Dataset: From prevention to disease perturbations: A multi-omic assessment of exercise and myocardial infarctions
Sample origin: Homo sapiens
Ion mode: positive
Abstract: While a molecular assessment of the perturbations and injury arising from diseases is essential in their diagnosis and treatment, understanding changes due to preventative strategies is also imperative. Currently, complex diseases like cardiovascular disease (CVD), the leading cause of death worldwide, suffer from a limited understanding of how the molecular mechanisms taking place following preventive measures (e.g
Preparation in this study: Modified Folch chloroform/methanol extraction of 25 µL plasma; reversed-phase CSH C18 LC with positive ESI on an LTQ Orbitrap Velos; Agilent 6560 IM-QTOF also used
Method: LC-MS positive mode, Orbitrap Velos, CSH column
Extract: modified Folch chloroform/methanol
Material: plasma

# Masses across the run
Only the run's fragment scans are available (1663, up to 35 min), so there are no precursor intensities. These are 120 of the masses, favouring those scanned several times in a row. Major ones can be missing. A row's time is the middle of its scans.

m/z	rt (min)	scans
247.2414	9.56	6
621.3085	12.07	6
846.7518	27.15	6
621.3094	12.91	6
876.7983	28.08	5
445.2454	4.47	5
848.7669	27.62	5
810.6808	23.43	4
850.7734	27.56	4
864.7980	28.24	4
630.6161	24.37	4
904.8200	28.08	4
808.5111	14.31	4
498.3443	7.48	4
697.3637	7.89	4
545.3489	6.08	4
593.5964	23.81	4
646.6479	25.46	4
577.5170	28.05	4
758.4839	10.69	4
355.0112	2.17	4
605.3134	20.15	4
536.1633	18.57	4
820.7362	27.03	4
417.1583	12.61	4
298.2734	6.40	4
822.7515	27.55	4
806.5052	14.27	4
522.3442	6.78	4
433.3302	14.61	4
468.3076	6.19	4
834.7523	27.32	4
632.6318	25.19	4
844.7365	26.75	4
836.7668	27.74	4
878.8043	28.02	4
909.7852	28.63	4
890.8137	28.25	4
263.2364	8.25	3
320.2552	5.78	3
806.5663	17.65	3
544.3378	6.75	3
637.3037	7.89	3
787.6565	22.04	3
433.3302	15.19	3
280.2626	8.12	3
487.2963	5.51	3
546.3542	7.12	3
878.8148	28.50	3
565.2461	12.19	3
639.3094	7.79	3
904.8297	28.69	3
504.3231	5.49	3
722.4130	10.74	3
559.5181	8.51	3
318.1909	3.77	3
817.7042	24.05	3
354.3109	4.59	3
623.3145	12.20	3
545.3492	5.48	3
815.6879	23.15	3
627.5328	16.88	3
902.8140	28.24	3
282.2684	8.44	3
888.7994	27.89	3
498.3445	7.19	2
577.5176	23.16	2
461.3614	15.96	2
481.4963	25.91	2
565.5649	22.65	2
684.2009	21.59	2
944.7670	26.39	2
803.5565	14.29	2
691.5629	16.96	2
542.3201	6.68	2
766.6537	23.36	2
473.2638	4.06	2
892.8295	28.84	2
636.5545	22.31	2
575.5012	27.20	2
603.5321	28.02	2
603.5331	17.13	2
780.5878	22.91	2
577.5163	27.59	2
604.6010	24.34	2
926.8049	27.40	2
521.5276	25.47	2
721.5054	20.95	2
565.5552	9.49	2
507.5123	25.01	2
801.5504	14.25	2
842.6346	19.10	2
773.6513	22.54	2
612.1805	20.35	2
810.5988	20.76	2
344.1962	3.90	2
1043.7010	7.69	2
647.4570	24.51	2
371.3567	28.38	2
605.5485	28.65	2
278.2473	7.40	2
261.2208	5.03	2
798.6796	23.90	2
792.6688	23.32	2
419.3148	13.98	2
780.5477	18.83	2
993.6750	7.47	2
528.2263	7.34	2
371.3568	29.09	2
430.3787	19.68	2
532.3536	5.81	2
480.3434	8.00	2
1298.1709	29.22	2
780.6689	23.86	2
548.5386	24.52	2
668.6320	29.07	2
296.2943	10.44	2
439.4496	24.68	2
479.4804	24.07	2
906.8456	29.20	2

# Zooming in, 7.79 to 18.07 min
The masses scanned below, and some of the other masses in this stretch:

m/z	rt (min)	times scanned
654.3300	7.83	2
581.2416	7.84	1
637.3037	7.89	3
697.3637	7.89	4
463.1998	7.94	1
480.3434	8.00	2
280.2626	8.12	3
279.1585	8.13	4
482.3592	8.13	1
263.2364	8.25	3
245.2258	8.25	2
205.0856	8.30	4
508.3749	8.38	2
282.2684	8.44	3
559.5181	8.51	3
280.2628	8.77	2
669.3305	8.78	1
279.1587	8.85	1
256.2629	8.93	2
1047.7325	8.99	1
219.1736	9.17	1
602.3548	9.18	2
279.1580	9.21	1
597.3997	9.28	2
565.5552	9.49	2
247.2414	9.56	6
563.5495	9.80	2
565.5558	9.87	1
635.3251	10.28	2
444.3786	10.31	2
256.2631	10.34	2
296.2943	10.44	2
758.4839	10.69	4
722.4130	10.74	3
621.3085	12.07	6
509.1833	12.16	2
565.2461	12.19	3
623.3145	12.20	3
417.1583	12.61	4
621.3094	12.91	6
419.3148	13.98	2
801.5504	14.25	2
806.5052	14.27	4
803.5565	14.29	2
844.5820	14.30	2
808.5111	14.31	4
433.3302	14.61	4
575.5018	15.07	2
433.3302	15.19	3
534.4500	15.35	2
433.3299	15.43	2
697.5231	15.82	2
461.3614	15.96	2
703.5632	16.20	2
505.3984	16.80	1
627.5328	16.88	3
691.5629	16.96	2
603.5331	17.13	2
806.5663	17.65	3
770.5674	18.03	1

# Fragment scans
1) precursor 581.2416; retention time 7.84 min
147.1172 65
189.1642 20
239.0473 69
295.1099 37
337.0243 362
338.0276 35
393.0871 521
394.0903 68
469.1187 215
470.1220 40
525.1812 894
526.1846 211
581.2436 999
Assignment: Mass differences fit C4H8 to 525.1812. Fragments with one fitting formula: 147.1172 C11H15+.

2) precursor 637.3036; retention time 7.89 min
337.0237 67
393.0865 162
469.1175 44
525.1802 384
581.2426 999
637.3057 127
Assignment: Mass differences fit C4H8 to 581.2426. Candidate ion formulas, none certain: C29H49O15+ 0.50; C33H51O8P2+ 0.32. Top candidate: [M+H]+ of C29H48O15. Under C29H49O15+: fragment formulas: 581.2426 C25H41O15+, 525.1802 C21H33O15+, 469.1175 C17H25O15+, 393.0865 C11H21O15+.

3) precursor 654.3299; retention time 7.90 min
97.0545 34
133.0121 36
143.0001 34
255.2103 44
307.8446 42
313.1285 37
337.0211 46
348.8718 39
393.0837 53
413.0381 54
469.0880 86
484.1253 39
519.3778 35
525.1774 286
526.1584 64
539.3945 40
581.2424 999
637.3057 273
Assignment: Tentative composition C33H54NO8P2+. Estimated probability 0.58.
Fragment ions:
  255.2103 C19H27+
  581.2424 C29H43O8P2+ loss of C4H11N
  637.3057 C33H51O8P2+ loss of NH3
Ranked candidates for C33H50O8P2 [M+NH4]+:
  0.33 CC(C)(C)c1ccc(OP2(=O)OCC3(CO2)COP(=O)(Oc2ccc(C(C)(C)C)cc2C(C)(C)C)OC3)c(C(C)(C)C)c1
  0.67 not listed

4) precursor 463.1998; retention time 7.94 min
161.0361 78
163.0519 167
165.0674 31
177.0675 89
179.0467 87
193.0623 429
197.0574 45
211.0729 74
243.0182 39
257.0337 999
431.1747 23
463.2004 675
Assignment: Candidate ion formulas, none certain: C21H37O7P2+ 0.38.

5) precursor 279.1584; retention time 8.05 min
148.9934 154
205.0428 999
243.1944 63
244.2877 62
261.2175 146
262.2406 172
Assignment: Tentative composition C16H23O4+. This scan alone may not settle the call. Some main peaks are unassigned, so the spectrum may be mixed.

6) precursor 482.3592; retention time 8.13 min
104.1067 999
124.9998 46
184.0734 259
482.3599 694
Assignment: Probably LPC O-16:0, C24H52NO6P, as [M+H]+. Estimated probability 0.84.
Fragment ions:
  104.1067 C5H14NO+
  124.9998 C2H6O4P+
  184.0734 C5H15NO4P+
  482.3599 precursor

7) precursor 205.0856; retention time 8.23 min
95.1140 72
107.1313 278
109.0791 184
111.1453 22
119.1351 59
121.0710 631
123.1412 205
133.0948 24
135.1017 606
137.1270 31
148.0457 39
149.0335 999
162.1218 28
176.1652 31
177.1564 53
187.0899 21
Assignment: Ion formula C12H13O3+; adduct and structure open. This scan alone may not settle the call. Some main peaks are unassigned, so the spectrum may be mixed.

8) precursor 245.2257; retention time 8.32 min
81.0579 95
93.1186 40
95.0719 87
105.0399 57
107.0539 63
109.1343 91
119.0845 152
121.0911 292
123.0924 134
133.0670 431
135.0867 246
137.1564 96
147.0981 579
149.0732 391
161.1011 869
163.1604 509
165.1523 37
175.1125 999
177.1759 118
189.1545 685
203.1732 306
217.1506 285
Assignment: Tentative composition C18H29+. Another ion of the same compound would help confirm this. Some main peaks are unassigned, so the spectrum may be mixed.

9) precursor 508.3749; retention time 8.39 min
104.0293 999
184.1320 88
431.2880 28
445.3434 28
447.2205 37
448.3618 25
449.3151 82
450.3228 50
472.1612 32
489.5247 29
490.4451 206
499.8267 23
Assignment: Tentative composition C26H55NO6P+. Some main peaks are unassigned, so the spectrum may be mixed.

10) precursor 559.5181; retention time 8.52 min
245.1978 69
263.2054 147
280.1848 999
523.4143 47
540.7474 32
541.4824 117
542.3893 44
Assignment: Tentative composition C36H67N2O2+. This scan alone may not settle the call.

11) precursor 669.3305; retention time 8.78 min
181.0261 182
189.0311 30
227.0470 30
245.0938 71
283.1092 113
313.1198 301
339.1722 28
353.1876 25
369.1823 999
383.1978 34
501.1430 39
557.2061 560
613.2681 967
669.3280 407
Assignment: Mass differences fit C4H8 to 613.2681. Candidate ion formulas, none certain: C34H55O9P2+ 0.19.

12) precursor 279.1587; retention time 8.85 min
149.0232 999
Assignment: C16H23O4+; most likely C16H22O4 as [M+H]+. No structure assigned. Estimated probability 0.81. Class: Benzene and substituted derivatives. This scan alone may not settle the call.
Fragment ions:
  149.0232 C8H5O3+
Ranked candidates for C16H22O4 [M+H]+:
  0.25 Diisobutyl phthalate, CC(C)COC(=O)c1ccccc1C(=O)OCC(C)C
  0.06 Dibutyl phthalate, CCCCOC(=O)c1ccccc1C(=O)OCCCC
  0.04 Octyl hydrogen phthalate, CCCCCCCCOC(=O)c1ccccc1C(=O)O
  0.65 not listed

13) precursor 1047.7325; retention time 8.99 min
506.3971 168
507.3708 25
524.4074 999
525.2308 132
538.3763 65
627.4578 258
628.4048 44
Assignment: Ion formula C52H109N2O14P2+; adduct and structure open. This scan alone may not settle the call. Some main peaks are unassigned, so the spectrum may be mixed.

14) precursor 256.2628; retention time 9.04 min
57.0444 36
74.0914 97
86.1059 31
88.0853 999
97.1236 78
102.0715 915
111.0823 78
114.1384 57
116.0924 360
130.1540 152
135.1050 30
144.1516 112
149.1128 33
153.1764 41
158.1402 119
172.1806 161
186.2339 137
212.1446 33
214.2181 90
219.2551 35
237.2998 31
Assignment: Tentative composition C16H34NO+. This scan alone may not settle the call.

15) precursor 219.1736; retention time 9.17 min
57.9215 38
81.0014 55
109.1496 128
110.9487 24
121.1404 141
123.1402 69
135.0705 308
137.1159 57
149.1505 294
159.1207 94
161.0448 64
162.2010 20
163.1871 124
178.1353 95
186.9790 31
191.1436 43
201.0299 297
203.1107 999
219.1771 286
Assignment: Tentative composition C15H23O+. This scan alone may not settle the call. Some main peaks are unassigned, so the spectrum may be mixed.

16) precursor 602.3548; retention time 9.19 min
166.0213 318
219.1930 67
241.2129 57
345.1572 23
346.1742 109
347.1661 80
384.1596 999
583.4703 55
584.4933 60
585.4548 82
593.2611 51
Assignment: Ion formula C34H49N3NaO5+; adduct and structure open. This scan alone may not settle the call.

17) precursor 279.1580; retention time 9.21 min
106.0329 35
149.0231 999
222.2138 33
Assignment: C16H23O4+; most likely C16H22O4 as [M+H]+. No structure assigned. Estimated probability 0.77.
Fragment ions:
  149.0231 C8H5O3+
Ranked candidates for C16H22O4 [M+H]+:
  0.27 Dibutyl phthalate, CCCCOC(=O)c1ccccc1C(=O)OCCCC
  0.07 Diisobutyl phthalate, CC(C)COC(=O)c1ccccc1C(=O)OCC(C)C
  0.06 Octyl hydrogen phthalate, CCCCCCCCOC(=O)c1ccccc1C(=O)O
  0.60 not listed

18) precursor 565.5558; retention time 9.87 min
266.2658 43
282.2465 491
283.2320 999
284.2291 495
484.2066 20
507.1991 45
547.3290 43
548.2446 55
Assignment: Tentative composition C36H71N2O2+. What was isolated is the M+2 isotope of that ion.

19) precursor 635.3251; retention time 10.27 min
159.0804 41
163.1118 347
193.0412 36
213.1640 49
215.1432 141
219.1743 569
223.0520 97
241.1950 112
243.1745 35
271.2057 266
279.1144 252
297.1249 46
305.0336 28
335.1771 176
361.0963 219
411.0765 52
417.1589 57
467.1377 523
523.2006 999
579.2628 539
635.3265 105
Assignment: Mass differences fit C4H8 to 579.2628. Fragments with one fitting formula: 163.1118 C11H15O+. Candidate ion formulas, none certain: C34H53O7P2+ 0.19.

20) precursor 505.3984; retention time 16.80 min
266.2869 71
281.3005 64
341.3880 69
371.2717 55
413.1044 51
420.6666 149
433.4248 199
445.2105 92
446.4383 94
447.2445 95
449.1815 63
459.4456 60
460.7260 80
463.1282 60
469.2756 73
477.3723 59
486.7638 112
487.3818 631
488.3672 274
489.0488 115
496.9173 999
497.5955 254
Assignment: Tentative composition C30H53N2O4+.

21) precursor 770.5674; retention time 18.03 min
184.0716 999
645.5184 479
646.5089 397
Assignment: Ion formula C43H81NO8P+; adduct and structure open.

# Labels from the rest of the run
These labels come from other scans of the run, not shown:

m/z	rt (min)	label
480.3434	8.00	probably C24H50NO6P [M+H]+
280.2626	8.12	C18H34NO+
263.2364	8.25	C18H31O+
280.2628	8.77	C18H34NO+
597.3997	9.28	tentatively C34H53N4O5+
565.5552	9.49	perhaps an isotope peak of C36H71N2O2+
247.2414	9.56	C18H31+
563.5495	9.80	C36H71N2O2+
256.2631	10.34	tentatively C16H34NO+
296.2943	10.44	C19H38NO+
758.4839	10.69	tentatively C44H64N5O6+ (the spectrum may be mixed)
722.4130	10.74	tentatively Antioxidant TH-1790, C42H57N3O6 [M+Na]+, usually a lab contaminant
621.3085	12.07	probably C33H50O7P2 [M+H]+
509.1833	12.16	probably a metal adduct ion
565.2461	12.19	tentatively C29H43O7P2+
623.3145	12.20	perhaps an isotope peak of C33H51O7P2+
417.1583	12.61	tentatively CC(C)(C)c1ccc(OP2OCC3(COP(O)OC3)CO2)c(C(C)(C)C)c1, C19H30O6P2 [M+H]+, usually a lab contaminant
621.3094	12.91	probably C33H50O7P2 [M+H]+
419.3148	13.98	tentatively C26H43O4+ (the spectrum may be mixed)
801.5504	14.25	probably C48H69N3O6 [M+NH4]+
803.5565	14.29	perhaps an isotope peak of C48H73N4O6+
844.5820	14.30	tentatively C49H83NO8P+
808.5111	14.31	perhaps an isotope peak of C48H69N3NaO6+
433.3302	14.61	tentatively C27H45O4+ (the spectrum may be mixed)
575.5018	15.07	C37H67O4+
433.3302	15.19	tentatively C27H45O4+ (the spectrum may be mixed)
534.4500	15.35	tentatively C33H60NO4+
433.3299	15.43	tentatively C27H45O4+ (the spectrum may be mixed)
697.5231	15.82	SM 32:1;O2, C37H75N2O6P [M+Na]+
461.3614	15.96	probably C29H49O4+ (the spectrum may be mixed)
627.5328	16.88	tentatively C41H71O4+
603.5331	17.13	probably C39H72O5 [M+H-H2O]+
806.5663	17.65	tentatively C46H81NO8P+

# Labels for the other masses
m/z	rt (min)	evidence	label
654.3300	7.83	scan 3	tentatively C33H54NO8P2+
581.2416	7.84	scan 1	not assigned
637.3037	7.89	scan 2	not assigned
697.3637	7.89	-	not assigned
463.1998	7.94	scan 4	not assigned
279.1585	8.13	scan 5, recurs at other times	tentatively C16H23O4+ (the spectrum may be mixed) (perhaps background, or a peak's tail)
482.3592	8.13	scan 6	likely LPC O-16:0, C24H52NO6P [M+H]+
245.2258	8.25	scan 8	tentatively C18H29+ (the spectrum may be mixed)
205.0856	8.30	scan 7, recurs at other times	probably C12H13O3+ (the spectrum may be mixed) (perhaps background, or a peak's tail)
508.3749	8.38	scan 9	tentatively C26H55NO6P+ (the spectrum may be mixed)
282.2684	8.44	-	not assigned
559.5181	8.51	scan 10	tentatively C36H67N2O2+
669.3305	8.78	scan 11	not assigned
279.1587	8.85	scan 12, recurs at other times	probably C16H22O4 [M+H]+ (perhaps background, or a peak's tail)
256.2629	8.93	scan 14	tentatively C16H34NO+
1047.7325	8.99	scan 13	probably C52H109N2O14P2+ (the spectrum may be mixed)
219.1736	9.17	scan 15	tentatively C15H23O+ (the spectrum may be mixed)
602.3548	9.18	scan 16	probably C34H49N3NaO5+
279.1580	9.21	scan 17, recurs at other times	probably C16H22O4 [M+H]+ (perhaps background, or a peak's tail)
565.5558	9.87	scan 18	perhaps an isotope peak of C36H71N2O2+
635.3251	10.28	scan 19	not assigned
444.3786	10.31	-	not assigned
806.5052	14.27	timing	probably [M+Na]+ of the molecule that gives 801.5504 (C48H69N3O6)
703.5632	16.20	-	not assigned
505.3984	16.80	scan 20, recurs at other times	tentatively C30H53N2O4+ (perhaps background, or a peak's tail)
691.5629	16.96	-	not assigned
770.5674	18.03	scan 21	probably C43H81NO8P+

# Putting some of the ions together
- At 14.25 min, 2 masses probably come from one molecule, C48H69N3O6: 801.5504 [M+NH4]+ and 806.5052 [M+Na]+.